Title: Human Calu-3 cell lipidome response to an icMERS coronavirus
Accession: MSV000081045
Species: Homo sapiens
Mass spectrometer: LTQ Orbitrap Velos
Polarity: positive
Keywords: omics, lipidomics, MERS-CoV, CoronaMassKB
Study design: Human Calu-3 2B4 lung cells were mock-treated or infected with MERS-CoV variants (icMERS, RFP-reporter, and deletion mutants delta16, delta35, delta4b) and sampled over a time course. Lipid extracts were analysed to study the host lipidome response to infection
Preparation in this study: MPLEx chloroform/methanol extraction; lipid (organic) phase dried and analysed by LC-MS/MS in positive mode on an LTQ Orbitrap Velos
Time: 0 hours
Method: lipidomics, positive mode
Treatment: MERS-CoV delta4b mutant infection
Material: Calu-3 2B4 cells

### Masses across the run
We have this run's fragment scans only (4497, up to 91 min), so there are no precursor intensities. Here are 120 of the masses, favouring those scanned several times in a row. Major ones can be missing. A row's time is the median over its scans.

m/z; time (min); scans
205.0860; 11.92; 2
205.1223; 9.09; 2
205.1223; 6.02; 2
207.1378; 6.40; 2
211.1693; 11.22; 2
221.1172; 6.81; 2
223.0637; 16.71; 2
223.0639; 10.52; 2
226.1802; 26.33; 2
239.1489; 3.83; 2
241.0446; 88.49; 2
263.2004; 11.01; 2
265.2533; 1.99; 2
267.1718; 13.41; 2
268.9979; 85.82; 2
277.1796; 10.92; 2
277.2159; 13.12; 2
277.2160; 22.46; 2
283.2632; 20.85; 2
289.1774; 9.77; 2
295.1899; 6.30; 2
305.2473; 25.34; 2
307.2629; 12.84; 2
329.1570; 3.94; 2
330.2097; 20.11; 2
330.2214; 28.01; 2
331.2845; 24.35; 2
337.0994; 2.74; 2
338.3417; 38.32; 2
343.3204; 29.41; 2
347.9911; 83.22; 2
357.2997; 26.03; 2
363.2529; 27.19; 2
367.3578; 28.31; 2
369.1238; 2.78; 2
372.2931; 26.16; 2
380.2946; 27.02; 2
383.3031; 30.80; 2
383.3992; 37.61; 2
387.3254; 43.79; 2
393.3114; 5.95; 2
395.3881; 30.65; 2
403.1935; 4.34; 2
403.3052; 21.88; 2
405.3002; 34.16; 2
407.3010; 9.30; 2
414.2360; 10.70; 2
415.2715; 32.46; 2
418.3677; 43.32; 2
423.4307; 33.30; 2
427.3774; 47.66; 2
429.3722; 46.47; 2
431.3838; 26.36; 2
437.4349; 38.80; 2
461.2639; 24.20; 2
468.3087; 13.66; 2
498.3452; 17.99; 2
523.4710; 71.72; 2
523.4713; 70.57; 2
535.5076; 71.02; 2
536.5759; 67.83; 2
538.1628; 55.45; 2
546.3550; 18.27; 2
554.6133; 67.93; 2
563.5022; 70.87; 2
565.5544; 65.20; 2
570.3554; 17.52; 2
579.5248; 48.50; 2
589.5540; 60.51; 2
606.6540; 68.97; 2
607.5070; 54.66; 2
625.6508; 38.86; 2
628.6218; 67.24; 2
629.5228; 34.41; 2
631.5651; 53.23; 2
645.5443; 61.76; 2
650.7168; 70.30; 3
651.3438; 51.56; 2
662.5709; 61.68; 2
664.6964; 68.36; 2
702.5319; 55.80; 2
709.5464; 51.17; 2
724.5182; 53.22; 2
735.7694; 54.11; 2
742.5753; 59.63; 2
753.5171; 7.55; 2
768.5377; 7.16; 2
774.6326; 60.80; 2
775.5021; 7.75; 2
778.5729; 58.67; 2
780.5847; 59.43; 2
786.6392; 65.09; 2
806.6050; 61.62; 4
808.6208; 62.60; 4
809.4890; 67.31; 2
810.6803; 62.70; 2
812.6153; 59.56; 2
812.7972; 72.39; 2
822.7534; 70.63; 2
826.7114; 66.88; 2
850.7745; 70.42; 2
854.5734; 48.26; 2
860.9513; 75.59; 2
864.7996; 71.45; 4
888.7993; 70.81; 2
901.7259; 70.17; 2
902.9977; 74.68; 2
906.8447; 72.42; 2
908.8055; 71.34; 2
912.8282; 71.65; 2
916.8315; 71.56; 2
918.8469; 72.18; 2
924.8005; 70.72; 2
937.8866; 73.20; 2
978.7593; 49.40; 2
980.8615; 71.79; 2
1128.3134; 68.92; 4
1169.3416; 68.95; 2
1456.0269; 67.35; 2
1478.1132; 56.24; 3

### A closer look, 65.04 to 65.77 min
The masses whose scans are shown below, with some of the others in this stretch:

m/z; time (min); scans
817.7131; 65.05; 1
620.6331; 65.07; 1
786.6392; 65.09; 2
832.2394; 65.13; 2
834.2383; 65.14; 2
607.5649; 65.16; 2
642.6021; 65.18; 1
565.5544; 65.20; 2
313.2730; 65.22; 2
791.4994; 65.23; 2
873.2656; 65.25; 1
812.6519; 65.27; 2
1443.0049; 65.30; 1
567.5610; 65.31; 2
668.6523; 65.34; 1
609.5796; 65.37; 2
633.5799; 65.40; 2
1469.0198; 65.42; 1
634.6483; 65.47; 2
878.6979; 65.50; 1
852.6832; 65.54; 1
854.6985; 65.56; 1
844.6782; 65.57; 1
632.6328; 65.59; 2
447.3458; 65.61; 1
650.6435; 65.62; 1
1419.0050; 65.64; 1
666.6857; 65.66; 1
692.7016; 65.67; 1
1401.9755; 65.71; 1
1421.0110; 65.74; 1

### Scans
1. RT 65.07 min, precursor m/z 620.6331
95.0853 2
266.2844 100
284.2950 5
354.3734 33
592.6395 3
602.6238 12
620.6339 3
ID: The ion is C41H82NO2+.
Peak assignments: 620.6339 C41H82NO2+ (precursor); 602.6238 C41H80NO+ loss of H2O; 354.3734 C23H48NO+; 284.2950 C18H38NO+; 266.2844 C18H36N+

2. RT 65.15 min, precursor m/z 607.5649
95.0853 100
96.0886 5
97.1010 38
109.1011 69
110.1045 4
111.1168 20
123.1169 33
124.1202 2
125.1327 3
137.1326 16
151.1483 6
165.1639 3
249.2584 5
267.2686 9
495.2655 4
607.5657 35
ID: The ion is C39H75O4+. Likely class: Glycerolipids.
Peak assignments: 607.5657 C39H75O4+ (precursor); 267.2686 C18H35O+; 249.2584 C18H33+; 151.1483 C11H19+; 137.1326 C10H17+; 123.1169 C9H15+; 111.1168 C8H15+; 109.1011 C8H13+; 97.1010 C7H13+; 95.0853 C7H11+

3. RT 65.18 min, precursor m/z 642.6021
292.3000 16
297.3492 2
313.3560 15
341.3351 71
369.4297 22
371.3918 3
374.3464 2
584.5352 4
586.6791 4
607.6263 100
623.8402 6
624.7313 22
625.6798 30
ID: Tentative composition C39H80NO5+.

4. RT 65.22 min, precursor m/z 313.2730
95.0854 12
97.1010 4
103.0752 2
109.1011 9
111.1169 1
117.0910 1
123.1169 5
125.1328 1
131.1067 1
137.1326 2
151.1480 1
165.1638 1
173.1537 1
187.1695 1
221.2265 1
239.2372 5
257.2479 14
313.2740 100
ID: The ion is C19H37O3+.
Peak assignments: 313.2740 C19H37O3+ (precursor); 257.2479 C16H33O2+ loss of C3H4O; 239.2372 C16H31O+ loss of C3H6O2; 221.2265 C16H29+ loss of C3H8O3; 187.1695 C11H23O2+; 173.1537 C10H21O2+; 165.1638 C12H21+; 151.1480 C11H19+; 137.1326 C10H17+; 131.1067 C7H15O2+; 123.1169 C9H15+; 117.0910 C6H13O2+; 111.1169 C8H15+; 109.1011 C8H13+; 103.0752 C5H11O2+; 97.1010 C7H13+; 95.0854 C7H11+

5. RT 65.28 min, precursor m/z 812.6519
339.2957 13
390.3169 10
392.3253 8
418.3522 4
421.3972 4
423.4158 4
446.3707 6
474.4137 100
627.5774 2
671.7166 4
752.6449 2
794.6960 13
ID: The ion is C47H91NO7P+. This scan alone may not settle the call.

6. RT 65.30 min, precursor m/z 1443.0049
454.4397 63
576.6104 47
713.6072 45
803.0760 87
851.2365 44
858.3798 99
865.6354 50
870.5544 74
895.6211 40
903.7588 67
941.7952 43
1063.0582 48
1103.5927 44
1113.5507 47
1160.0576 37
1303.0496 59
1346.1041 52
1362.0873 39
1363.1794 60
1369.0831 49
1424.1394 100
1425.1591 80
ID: Tentative composition C79H146NO17P2+. Much of the strong signal is not assigned to this ion.

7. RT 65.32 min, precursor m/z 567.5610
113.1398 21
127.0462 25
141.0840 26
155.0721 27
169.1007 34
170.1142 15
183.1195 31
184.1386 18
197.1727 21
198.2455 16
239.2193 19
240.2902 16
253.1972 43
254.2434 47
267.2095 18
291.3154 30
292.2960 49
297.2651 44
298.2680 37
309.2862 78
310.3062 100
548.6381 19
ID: Small ions: 169.1007 C13H13+.

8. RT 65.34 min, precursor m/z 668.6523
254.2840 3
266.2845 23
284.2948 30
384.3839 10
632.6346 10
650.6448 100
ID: C42H86NO4+; most likely C42H85NO4 as [M+H]+. No structure assigned. Likely class: Sphingolipids.
Peak assignments: 650.6448 C42H84NO3+ loss of H2O; 632.6346 C42H82NO2+ loss of 2 H2O; 384.3839 C24H50NO2+; 284.2948 C18H38NO+; 266.2845 C18H36N+

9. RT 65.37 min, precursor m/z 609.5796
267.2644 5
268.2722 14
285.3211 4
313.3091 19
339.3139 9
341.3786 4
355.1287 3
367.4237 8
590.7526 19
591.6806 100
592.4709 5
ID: Reads as inorganic or metal-containing ion. This scan alone may not settle the call.

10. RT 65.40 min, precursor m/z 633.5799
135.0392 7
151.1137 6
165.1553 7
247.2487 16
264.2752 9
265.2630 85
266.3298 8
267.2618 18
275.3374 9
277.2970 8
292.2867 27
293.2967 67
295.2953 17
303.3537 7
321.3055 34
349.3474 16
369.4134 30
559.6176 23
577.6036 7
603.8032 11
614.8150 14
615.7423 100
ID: Tentative composition C41H77O4+. This scan alone may not settle the call.

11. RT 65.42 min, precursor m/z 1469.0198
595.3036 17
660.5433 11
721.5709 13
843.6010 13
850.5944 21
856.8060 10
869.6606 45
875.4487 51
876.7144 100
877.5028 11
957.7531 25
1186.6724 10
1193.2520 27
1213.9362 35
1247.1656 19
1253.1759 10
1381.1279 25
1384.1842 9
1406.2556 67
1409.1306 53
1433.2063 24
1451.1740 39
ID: Tentative composition C81H148NO17P2+. Much of the strong signal is not assigned to this ion.

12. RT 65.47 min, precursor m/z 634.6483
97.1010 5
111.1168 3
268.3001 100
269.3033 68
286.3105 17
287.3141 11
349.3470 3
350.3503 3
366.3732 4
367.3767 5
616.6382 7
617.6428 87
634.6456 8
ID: C42H84NO2+; most likely C42H83NO2 as [M+H]+. No structure assigned.

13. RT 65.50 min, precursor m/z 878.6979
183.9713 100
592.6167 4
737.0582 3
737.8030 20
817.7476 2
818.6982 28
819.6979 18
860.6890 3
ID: Tentative composition C52H97NO7P+. This scan alone may not settle the call. Much of the strong signal is not assigned to this ion.

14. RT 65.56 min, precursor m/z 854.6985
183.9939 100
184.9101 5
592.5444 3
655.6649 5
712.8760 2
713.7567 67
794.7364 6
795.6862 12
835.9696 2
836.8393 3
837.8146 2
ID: Tentatively the lipid PC O-42:3 (C50H96NO7P, [M+H]+). This scan alone may not settle the call.

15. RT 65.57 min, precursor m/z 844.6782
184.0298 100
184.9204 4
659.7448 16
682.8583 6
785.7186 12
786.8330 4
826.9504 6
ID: Tentative composition C48H95NO8P+.

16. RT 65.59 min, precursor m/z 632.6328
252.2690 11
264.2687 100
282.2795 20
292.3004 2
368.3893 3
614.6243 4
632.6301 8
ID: The fragments point to ceramide: Cer 18:1;O2/24:0, C42H83NO3, [M+H-H2O]+.
Peak assignments: 632.6301 C42H82NO2+ (precursor); 282.2795 C18H36NO+; 264.2687 C18H34N+; 252.2690 C17H34N+

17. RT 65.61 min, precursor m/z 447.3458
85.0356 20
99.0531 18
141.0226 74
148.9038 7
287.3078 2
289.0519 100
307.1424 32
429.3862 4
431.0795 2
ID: Tentative composition C28H47O4+. This scan alone may not settle the call. Much of the strong signal is not assigned to this ion.

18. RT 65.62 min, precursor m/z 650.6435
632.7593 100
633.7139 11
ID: Tentative composition C42H84NO3+. This scan alone may not settle the call.

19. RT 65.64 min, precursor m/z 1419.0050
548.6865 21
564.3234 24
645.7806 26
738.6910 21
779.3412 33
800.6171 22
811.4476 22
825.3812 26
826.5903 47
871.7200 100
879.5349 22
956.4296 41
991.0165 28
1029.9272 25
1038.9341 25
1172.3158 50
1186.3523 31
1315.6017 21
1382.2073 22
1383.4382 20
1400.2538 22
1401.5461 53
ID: Tentative composition C77H146NO17P2+. Much of the strong signal is not assigned to this ion.

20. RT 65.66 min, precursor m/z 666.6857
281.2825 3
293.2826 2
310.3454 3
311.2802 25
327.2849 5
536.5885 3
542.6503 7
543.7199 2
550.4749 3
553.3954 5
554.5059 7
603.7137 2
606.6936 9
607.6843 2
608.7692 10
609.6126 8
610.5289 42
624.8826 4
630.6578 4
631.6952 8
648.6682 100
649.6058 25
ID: Reads as inorganic or metal-containing ion.

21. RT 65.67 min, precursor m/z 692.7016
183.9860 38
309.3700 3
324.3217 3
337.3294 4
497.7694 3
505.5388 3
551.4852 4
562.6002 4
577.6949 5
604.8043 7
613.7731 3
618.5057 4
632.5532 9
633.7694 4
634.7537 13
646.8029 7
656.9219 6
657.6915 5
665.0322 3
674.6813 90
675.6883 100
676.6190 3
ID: Reads as inorganic or metal-containing ion.

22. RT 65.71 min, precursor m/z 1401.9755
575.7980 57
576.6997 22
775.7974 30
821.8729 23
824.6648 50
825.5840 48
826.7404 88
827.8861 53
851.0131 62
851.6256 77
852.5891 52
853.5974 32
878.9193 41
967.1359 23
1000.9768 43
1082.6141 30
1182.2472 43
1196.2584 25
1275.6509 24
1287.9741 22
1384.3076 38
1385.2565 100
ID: Tentative composition C77H143O17P2+. This ion alone may not settle the call. Much of the strong signal is not assigned to this ion.

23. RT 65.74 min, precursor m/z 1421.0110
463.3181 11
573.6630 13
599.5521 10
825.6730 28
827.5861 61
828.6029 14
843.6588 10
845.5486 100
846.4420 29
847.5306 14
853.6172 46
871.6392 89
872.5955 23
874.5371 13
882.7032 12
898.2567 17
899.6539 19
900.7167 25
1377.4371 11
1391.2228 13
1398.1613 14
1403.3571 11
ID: Tentative composition C77H146NO17P2+. The selected precursor is its M+2 isotope peak.

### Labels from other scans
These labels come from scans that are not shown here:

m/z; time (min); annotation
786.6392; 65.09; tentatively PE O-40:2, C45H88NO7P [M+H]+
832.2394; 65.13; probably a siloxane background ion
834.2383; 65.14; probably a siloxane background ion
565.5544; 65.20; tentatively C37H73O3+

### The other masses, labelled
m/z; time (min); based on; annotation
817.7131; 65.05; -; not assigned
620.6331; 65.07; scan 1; C41H82NO2+
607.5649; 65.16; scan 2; C39H75O4+
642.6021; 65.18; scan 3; tentatively C39H80NO5+
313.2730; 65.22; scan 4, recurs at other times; C19H37O3+ (perhaps background, or a peak's tail)
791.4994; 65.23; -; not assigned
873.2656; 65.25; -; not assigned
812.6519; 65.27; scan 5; probably C47H91NO7P+
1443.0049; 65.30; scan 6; tentatively C79H146NO17P2+ (the spectrum may be mixed)
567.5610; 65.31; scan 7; not assigned
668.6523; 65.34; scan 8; probably C42H85NO4 [M+H]+
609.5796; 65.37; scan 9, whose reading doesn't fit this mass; not assigned
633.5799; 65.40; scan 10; tentatively C41H77O4+
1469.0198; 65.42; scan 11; tentatively C81H148NO17P2+ (the spectrum may be mixed)
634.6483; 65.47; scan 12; probably C42H83NO2 [M+H]+
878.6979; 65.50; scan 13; tentatively C52H97NO7P+ (the spectrum may be mixed)
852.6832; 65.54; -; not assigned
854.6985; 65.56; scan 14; tentatively PC O-42:3, C50H96NO7P [M+H]+
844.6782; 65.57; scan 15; tentatively C48H95NO8P+
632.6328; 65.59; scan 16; Cer 18:1;O2/24:0, C42H83NO3 [M+H-H2O]+
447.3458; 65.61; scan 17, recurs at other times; tentatively C28H47O4+ (the spectrum may be mixed) (perhaps background, or a peak's tail)
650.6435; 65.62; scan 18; tentatively C42H84NO3+
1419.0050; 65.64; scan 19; tentatively C77H146NO17P2+ (the spectrum may be mixed)
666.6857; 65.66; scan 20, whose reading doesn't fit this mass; not assigned
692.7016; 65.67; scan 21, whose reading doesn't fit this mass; not assigned
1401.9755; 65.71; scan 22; tentatively C77H143O17P2+ (the spectrum may be mixed)
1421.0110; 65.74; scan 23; perhaps an isotope peak of C77H146NO17P2+